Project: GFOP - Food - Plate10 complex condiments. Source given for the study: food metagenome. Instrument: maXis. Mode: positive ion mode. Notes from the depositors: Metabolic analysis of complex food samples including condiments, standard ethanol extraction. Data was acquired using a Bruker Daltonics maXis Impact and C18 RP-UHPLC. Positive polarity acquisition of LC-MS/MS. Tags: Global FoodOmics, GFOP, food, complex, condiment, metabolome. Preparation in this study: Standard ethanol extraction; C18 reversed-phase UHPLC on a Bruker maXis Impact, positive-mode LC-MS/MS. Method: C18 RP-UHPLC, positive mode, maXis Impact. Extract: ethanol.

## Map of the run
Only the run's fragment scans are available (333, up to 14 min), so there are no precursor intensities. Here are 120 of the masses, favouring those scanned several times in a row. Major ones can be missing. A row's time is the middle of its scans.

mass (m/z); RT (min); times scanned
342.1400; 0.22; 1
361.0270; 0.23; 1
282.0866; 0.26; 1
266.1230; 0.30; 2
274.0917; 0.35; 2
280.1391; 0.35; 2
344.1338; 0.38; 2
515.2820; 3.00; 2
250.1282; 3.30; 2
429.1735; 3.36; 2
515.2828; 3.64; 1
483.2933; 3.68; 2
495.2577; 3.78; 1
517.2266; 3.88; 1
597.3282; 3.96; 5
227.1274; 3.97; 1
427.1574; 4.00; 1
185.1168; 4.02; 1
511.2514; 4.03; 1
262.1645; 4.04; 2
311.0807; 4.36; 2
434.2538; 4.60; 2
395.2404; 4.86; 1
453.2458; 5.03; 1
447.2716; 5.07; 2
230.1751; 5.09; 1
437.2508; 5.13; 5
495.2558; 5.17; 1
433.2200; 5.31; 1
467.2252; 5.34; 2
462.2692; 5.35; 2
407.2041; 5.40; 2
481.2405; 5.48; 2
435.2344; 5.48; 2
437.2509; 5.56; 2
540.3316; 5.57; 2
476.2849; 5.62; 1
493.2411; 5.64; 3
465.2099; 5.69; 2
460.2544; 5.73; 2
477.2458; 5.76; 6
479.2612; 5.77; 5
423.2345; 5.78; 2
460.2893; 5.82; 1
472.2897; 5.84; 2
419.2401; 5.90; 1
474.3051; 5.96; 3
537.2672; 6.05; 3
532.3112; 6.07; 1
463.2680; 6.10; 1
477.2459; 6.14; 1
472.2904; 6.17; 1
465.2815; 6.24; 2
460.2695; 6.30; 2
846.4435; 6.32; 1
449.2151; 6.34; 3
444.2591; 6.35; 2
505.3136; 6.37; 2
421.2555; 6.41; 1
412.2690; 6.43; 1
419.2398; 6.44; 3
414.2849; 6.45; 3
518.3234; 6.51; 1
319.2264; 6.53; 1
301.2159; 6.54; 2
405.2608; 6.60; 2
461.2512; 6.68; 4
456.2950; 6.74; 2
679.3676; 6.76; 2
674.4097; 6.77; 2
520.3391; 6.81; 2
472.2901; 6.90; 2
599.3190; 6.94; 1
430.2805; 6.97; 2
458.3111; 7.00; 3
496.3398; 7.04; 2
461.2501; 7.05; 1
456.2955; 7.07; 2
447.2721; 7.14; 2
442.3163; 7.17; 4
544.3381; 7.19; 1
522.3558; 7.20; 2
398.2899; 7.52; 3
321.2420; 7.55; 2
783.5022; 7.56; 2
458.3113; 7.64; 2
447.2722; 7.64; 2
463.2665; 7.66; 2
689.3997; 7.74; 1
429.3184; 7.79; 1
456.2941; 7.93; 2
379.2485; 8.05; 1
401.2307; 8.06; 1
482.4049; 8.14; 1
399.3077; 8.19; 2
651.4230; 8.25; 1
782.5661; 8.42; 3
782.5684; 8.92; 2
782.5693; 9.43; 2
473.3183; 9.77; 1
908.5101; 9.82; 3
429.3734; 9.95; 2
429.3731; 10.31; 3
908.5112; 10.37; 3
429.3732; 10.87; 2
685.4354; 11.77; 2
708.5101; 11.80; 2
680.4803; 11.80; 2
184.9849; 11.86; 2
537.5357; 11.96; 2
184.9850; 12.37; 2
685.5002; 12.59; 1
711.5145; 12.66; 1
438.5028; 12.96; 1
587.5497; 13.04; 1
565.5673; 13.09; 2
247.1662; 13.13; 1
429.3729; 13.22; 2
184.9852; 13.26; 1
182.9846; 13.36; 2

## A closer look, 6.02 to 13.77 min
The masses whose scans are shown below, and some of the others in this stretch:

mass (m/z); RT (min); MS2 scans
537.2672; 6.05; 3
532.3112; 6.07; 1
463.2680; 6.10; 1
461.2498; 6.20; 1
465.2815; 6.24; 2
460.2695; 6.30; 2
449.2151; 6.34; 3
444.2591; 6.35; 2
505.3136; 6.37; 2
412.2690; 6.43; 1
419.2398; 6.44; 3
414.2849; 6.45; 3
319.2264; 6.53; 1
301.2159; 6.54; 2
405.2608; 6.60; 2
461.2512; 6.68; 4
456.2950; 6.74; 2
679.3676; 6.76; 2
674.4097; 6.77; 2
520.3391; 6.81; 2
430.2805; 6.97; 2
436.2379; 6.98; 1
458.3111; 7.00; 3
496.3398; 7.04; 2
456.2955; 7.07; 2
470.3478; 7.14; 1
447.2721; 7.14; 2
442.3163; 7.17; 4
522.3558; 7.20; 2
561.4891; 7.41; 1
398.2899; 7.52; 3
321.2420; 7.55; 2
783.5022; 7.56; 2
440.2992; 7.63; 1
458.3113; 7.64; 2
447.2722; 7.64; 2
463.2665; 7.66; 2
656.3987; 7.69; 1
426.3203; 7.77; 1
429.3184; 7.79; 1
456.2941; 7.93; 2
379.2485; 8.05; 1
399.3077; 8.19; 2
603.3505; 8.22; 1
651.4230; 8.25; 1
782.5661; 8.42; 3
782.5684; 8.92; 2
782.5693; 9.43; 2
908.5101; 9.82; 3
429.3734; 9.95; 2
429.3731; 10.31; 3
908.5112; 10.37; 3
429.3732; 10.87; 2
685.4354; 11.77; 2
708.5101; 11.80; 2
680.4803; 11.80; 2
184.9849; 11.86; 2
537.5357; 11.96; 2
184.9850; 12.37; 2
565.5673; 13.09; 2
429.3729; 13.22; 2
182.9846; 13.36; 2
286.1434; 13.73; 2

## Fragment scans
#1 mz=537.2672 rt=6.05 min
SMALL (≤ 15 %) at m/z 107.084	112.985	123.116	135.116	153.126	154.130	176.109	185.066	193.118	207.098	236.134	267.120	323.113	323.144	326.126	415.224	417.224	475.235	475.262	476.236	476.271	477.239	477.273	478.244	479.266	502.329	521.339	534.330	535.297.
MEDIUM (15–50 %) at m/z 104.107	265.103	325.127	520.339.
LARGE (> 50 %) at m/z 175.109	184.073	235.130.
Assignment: By mass alone: 104.107 C5H14NO+. Often a marker: 104.107 (choline); isomers are possible.

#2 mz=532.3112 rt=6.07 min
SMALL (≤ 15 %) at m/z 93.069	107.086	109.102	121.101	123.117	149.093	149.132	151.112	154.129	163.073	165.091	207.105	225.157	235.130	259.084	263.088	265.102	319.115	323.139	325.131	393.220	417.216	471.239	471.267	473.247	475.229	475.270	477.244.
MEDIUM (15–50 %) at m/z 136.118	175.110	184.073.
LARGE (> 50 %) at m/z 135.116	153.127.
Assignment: Likely formula C26H42O10 ([M+NH4]+, ion C26H46NO10+). Confidence 0.79.
Fragment ions:
- 93.069 = C7H9+
- 107.086 = C8H11+
- 109.102 = C8H13+
- 121.101 = C9H13+
- 123.117 = C9H15+
- 149.132 = C11H17+
- 151.112 = C10H15O+
- 153.127 = C10H17O+
- 165.091 = C10H13O2+

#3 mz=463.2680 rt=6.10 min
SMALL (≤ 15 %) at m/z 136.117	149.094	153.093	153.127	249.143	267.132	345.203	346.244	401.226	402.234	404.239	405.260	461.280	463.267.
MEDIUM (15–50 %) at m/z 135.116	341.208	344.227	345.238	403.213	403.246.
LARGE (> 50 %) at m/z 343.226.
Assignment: Neutral losses: C2H4O2 to 403.246. By mass alone: 153.127 C10H17O+.

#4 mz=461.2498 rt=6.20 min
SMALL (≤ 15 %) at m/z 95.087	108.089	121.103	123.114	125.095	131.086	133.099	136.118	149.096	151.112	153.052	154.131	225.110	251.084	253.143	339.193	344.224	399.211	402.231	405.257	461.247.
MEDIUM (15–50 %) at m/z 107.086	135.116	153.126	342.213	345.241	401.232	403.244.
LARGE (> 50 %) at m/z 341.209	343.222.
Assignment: Likely formula C24H38O7 ([M+Na]+, ion C24H38NaO7+). Confidence 0.86. Class: Prenol lipids.
Fragment ions:
- 107.086 = C8H11+
- 131.086 = C10H11+
- 149.096 = C10H13O+
- 151.112 = C10H15O+
- 153.052 = C6H10NaO3+
- 153.126 = C10H17O+
- 225.110 = C10H18NaO4+
- 253.143 = C14H21O4+
- 339.193 = C20H28NaO3+ (loss of C4H10O4)
- 341.209 = C20H30NaO3+ (loss of C4H8O4)
- 343.222 = C20H32NaO3+ (loss of C4H6O4)
- 345.241 = C22H33O3+ (loss of C2H5NaO4)
- 401.232 = C24H33O5+
- 403.244 = C22H36NaO5+ (loss of C2H2O2)
- 461.247 = C24H38NaO7+ precursor

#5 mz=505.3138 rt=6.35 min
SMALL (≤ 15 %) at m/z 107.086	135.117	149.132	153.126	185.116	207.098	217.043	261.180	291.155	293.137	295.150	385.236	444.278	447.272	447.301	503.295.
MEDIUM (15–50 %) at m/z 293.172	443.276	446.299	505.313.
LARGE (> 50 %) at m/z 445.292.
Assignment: Likely formula C27H46O7 ([M+Na]+, ion C27H46NaO7+). Confidence 0.87.
Fragment ions:
- 149.132 = C11H17+
- 153.126 = C10H17O+
- 185.116 = C10H17O3+
- 207.098 = C10H16NaO3+
- 291.155 = C15H24NaO4+
- 293.137 = C16H21O5+
- 293.172 = C15H26NaO4+
- 295.150 = C14H24NaO5+
- 385.236 = C24H33O4+
- 443.276 = C25H40NaO5+ (loss of C2H6O2)
- 445.292 = C25H42NaO5+ (loss of C2H4O2)
- 446.299 = C25H43NaO5+•
- 505.313 = C27H46NaO7+ precursor

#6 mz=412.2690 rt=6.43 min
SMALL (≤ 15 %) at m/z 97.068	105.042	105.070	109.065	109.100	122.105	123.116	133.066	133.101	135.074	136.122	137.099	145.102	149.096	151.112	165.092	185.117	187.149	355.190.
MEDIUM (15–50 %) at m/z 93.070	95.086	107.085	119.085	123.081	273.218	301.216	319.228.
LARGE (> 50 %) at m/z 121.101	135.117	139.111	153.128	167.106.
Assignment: Likely formula C22H34O6 ([M+NH4]+, ion C22H38NO6+). Confidence 0.82.
Fragment ions:
- 93.070 = C7H9+
- 95.086 = C7H11+
- 105.070 = C8H9+
- 107.085 = C8H11+
- 109.065 = C7H9O+
- 109.100 = C8H13+
- 119.085 = C9H11+
- 121.101 = C9H13+
- 123.081 = C8H11O+
- 123.116 = C9H15+
- 133.101 = C10H13+
- 139.111 = C9H15O+
- 149.096 = C10H13O+
- 151.112 = C10H15O+
- 167.106 = C10H15O2+
- 185.117 = C10H17O3+
- 301.216 = C20H29O2+

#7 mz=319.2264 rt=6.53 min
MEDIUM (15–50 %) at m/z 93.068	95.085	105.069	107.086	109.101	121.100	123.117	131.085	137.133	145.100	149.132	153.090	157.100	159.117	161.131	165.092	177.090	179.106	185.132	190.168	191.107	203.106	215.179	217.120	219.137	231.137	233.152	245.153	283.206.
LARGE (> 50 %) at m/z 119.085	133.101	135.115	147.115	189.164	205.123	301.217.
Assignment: Likely formula C20H30O3 ([M+H]+, ion C20H31O3+). Confidence 0.82.
Fragment ions:
- 95.085 = C7H11+
- 105.069 = C8H9+
- 109.101 = C8H13+
- 119.085 = C9H11+
- 121.100 = C9H13+ (loss of C11H18O3)
- 123.117 = C9H15+ (loss of C11H16O3)
- 131.085 = C10H11+ (loss of C10H20O3)
- 133.101 = C10H13+ (loss of C10H18O3)
- 137.133 = C10H17+ (loss of C10H14O3)
- 145.100 = C11H13+ (loss of C9H18O3)
- 149.132 = C11H17+ (loss of C9H14O3)
- 153.090 = C9H13O2+ (loss of C11H18O)
- 159.117 = C12H15+ (loss of C8H16O3)
- 177.090 = C11H13O2+ (loss of C9H18O)
- 179.106 = C11H15O2+ (loss of C9H16O)
- 185.132 = C14H17+ (loss of C6H14O3)
- 189.164 = C14H21+ (loss of C6H10O3)
- 191.107 = C12H15O2+ (loss of C8H16O)
- 203.106 = C13H15O2+ (loss of C7H16O)
- 215.179 = C16H23+ (loss of C4H8O3)
- 219.137 = C14H19O2+ (loss of C6H12O)
- 231.137 = C15H19O2+ (loss of C5H12O)
- 233.152 = C15H21O2+ (loss of C5H10O)
- 245.153 = C16H21O2+ (loss of C4H10O)
- 283.206 = C20H27O+ (loss of 2 H2O)
Ranked candidates for C20H30O3 [M+H]+:
- C=C1CCC2C(C)(CO)CCCC2(C)C1CCC1=CCOC1=O 0.06
- hedychilactone A, C=C1C(O)CC2C(C)(C)CCCC2(C)C1CC=C1CCOC1=O 0.04
- none of these 0.90

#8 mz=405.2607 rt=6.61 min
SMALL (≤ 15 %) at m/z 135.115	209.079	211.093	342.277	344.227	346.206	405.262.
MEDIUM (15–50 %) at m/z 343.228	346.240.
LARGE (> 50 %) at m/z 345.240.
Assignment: Likely formula C22H38O5 ([M+Na]+, ion C22H38NaO5+). This scan alone may not settle the call. Confidence 0.89.
Fragment ions:
- 209.079 = C9H14NaO4+ (loss of C13H24O)
- 211.093 = C9H16NaO4+ (loss of C13H22O)
- 345.240 = C20H34NaO3+ (loss of C2H4O2)
- 405.262 = C22H38NaO5+ precursor

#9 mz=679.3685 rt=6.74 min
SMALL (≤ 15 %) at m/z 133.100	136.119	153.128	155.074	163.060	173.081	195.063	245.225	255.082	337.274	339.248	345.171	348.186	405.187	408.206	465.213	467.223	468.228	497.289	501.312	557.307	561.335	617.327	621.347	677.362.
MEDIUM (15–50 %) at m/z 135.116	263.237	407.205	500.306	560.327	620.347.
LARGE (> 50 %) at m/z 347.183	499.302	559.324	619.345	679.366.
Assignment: Neutral losses: C2H4O2 to 619.345.

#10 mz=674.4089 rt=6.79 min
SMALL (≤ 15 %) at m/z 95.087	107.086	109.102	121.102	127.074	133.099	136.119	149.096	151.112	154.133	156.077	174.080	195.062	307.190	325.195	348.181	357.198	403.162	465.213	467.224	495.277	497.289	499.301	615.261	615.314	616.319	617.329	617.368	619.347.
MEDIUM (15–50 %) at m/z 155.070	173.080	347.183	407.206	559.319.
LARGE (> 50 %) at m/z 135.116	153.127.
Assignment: Best ion formula, uncertain: C34H60NO12+. Confidence 0.63.
Fragment ions:
- 127.074 = C7H11O2+
- 149.096 = C10H13O+
- 151.112 = C10H15O+
- 153.127 = C10H17O+
- 155.070 = C8H11O3+
- 173.080 = C8H13O4+
- 325.195 = C25H25+

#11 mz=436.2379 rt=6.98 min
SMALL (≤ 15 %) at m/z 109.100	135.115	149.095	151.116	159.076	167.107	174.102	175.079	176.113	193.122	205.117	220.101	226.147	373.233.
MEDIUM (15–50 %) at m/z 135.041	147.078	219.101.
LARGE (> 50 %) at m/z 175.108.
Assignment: By mass alone: 174.102 C10H12N3+, 159.076 C6H11N2O3+, 109.100 C8H13+.

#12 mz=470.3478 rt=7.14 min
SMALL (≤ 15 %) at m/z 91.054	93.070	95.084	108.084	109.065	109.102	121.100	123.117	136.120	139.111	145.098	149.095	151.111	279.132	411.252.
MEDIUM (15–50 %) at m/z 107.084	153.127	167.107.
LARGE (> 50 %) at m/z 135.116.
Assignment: Likely formula C26H44O6 ([M+NH4]+, ion C26H48NO6+). Confidence 0.84.
Fragment ions:
- 93.070 = C7H9+
- 107.084 = C8H11+
- 109.065 = C7H9O+
- 121.100 = C9H13+
- 123.117 = C9H15+
- 139.111 = C9H15O+
- 149.095 = C10H13O+
- 151.111 = C10H15O+
- 153.127 = C10H17O+
- 167.107 = C10H15O2+

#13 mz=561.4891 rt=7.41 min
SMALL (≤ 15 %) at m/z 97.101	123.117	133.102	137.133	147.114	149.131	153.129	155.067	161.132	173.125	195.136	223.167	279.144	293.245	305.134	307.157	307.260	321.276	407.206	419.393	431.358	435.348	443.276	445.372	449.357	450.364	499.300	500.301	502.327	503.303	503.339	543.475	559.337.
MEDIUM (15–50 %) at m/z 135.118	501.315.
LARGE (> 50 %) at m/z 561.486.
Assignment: By mass alone: 161.132 C12H17+, 137.133 C10H17+, 97.101 C7H13+.

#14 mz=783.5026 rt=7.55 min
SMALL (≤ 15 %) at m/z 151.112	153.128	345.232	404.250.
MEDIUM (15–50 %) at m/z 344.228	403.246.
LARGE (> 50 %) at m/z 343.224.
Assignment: Best ion formula, uncertain: C44H72NaO10+. Confidence 0.66.
Fragment ions:
- 343.224 = C20H32NaO3+

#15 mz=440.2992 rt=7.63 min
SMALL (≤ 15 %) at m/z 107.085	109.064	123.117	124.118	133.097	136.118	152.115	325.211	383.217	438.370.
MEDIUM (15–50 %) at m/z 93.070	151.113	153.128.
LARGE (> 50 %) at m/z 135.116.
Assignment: Best ion formula, uncertain: C24H42NO6+. Confidence 0.51.
Fragment ions:
- 93.070 = C7H9+
- 107.085 = C8H11+
- 109.064 = C7H9O+
- 123.117 = C9H15+
- 153.128 = C10H17O+

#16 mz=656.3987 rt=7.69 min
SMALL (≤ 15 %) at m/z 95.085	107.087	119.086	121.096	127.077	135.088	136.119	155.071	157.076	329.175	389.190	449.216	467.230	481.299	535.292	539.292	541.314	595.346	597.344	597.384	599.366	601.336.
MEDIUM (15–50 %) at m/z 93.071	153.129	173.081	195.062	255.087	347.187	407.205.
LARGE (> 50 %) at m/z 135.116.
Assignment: By mass alone: 95.085 C7H11+.

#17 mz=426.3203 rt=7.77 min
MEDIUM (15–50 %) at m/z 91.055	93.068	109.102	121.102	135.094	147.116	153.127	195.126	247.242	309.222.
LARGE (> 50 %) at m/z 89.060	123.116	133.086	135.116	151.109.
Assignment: Best ion formula, uncertain: C24H44NO5+. Confidence 0.74.
Fragment ions:
- 121.102 = C9H13+
- 123.116 = C9H15+
- 147.116 = C11H15+
- 153.127 = C10H17O+
- 195.126 = C11H17NO2+•
- 247.242 = C18H31+ (loss of C6H13NO5)
- 309.222 = C22H29O+

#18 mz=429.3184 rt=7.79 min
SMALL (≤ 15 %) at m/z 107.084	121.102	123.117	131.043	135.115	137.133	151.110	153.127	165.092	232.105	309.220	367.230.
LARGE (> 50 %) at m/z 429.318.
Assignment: Tentatively Laureth-5, CCCCCCCCCCCCOCCOCCOCCOCCOCCO or a related isomer (C22H46O6, [M+Na]+). This ion alone may not settle the call. Confidence 0.60.
Fragment ions:
- 121.102 = C9H13+
- 123.117 = C9H15+
- 137.133 = C10H17+
- 151.110 = C8H16NaO+
- 153.127 = C10H17O+
- 429.318 = C22H46NaO6+ precursor

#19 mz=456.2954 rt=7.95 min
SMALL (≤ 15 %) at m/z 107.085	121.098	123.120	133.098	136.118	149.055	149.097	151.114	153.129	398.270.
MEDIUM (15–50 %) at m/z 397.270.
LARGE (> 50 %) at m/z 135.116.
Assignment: By mass alone: 107.085 C8H11+.

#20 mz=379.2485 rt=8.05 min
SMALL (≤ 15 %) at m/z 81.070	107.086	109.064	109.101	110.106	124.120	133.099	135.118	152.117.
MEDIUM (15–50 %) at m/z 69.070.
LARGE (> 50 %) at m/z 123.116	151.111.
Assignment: Best ion formula, uncertain: C22H35O5+. Confidence 0.73.
Fragment ions:
- 69.070 = C5H9+
- 81.070 = C6H9+
- 107.086 = C8H11+
- 109.064 = C7H9O+
- 109.101 = C8H13+
- 123.116 = C9H15+
- 151.111 = C10H15O+

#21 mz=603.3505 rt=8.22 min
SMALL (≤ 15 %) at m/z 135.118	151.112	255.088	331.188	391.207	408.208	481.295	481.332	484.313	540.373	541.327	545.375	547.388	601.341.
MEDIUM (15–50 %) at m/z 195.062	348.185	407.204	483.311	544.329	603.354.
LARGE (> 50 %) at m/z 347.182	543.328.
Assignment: Likely formula C32H52O9 ([M+Na]+, ion C32H52NaO9+). Confidence 0.74.
Fragment ions:
- 151.112 = C10H15O+
- 195.062 = C8H12NaO4+
- 331.188 = C18H28NaO4+
- 347.182 = C18H28NaO5+
- 391.207 = C20H32NaO6+
- 481.295 = C30H41O5+
- 481.332 = C31H45O4+
- 483.311 = C30H43O5+
- 543.328 = C30H48NaO7+ (loss of C2H4O2)
- 603.354 = C32H52NaO9+ precursor

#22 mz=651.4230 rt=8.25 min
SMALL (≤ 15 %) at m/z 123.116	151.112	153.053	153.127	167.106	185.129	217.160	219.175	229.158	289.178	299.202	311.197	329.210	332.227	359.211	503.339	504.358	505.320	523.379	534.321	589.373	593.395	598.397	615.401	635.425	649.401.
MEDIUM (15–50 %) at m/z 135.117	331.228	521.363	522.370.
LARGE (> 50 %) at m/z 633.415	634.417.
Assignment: Neutral losses: 2 H2O to 615.401. By mass alone: 153.127 C10H17O+, 151.112 C10H15O+.

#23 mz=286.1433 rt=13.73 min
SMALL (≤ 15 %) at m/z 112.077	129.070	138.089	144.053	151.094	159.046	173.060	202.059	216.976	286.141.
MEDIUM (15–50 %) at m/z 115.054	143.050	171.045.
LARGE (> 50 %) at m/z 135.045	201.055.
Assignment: The ion is C17H20NO3+. This scan alone may not settle the call.

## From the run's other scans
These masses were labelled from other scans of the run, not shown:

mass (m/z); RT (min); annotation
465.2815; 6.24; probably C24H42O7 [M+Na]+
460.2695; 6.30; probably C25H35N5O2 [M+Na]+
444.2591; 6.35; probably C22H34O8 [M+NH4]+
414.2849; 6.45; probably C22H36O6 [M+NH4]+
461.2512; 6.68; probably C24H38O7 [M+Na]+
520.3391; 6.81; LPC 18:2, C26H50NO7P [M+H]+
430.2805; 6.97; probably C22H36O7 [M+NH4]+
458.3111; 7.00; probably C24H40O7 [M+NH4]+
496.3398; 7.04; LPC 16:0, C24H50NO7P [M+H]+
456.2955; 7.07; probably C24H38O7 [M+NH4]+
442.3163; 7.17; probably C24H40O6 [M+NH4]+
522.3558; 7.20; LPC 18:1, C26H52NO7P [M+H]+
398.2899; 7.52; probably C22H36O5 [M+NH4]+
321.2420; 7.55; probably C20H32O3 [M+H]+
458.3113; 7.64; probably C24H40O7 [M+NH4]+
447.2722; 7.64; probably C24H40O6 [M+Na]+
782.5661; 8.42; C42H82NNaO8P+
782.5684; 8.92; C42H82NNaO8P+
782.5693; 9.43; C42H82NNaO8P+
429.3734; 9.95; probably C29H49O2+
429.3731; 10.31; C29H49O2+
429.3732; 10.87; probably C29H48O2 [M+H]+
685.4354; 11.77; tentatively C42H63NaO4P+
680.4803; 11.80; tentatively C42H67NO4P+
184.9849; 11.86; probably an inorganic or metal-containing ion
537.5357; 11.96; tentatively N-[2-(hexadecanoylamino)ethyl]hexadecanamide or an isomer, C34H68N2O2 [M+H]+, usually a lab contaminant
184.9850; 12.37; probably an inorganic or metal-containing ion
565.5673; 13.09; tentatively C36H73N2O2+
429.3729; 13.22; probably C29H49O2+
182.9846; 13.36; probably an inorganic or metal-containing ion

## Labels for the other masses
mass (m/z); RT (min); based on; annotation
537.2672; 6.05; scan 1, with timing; probably [M+Na]+ of the molecule that gives 532.3112 (C26H42O10)
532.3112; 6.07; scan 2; probably C26H42O10 [M+NH4]+
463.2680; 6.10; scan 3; unlabelled
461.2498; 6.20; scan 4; probably C24H38O7 [M+Na]+
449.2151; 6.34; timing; probably [M+Na]+ of the molecule that gives 444.2591 (C22H34O8)
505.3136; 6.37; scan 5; probably C27H46O7 [M+Na]+
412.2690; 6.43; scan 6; probably C22H34O6 [M+NH4]+
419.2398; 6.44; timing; probably [M+Na]+ of the molecule that gives 414.2849 (C22H36O6)
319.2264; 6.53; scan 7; probably C20H30O3 [M+H]+
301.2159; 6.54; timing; probably [M+H-H2O]+ of the molecule that gives 319.2264 (C20H30O3)
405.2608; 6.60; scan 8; probably C22H38O5 [M+Na]+
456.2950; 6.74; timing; probably [M+NH4]+ of the molecule that gives 461.2512 (C24H38O7)
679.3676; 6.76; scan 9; unlabelled
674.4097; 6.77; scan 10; tentatively C34H60NO12+
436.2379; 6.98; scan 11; unlabelled
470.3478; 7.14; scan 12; probably C26H44O6 [M+NH4]+
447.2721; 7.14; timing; probably [M+Na]+ of the molecule that gives 442.3163 (C24H40O6)
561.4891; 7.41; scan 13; unlabelled
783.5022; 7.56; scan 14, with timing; probably [2M+Na]+ of the molecule that gives 398.2899 (C22H36O5)
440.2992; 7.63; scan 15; tentatively C24H42NO6+
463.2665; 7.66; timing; probably [M+Na]+ of the molecule that gives 458.3113 (C24H40O7)
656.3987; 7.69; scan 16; unlabelled
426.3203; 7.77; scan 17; tentatively C24H44NO5+
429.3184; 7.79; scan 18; tentatively Laureth-5 or an isomer, C22H46O6 [M+Na]+, usually a lab contaminant
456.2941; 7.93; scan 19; unlabelled
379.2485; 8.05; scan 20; tentatively C22H35O5+
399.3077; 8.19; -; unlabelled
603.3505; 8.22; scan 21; probably C32H52O9 [M+Na]+
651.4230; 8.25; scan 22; unlabelled
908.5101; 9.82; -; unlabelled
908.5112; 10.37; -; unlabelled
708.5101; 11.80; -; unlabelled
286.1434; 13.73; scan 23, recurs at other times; probably C17H20NO3+ (perhaps background, or a peak's tail)

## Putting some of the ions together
- At 6.07 min, 2 masses probably come from one molecule, C26H42O10: 532.3112 [M+NH4]+ and 537.2672 [M+Na]+.
- At 6.35 min, 2 masses probably come from one molecule, C22H34O8: 444.2591 [M+NH4]+ and 449.2151 [M+Na]+.
- At 6.45 min, 2 masses probably come from one molecule, C22H36O6: 414.2849 [M+NH4]+ and 419.2398 [M+Na]+.
- At 6.53 min, 2 masses probably come from one molecule, C20H30O3: 319.2264 [M+H]+ and 301.2159 [M+H-H2O]+.
- At 6.68 min, 2 masses probably come from one molecule, C24H38O7: 461.2512 [M+Na]+ and 456.2950 [M+NH4]+.
- At 7.17 min, 2 masses probably come from one molecule, C24H40O6: 442.3163 [M+NH4]+ and 447.2721 [M+Na]+.
- At 7.52 min, 2 masses probably come from one molecule, C22H36O5: 398.2899 [M+NH4]+ and 783.5022 [2M+Na]+.
- At 7.64 min, 2 masses probably come from one molecule, C24H40O7: 458.3113 [M+NH4]+ and 463.2665 [M+Na]+.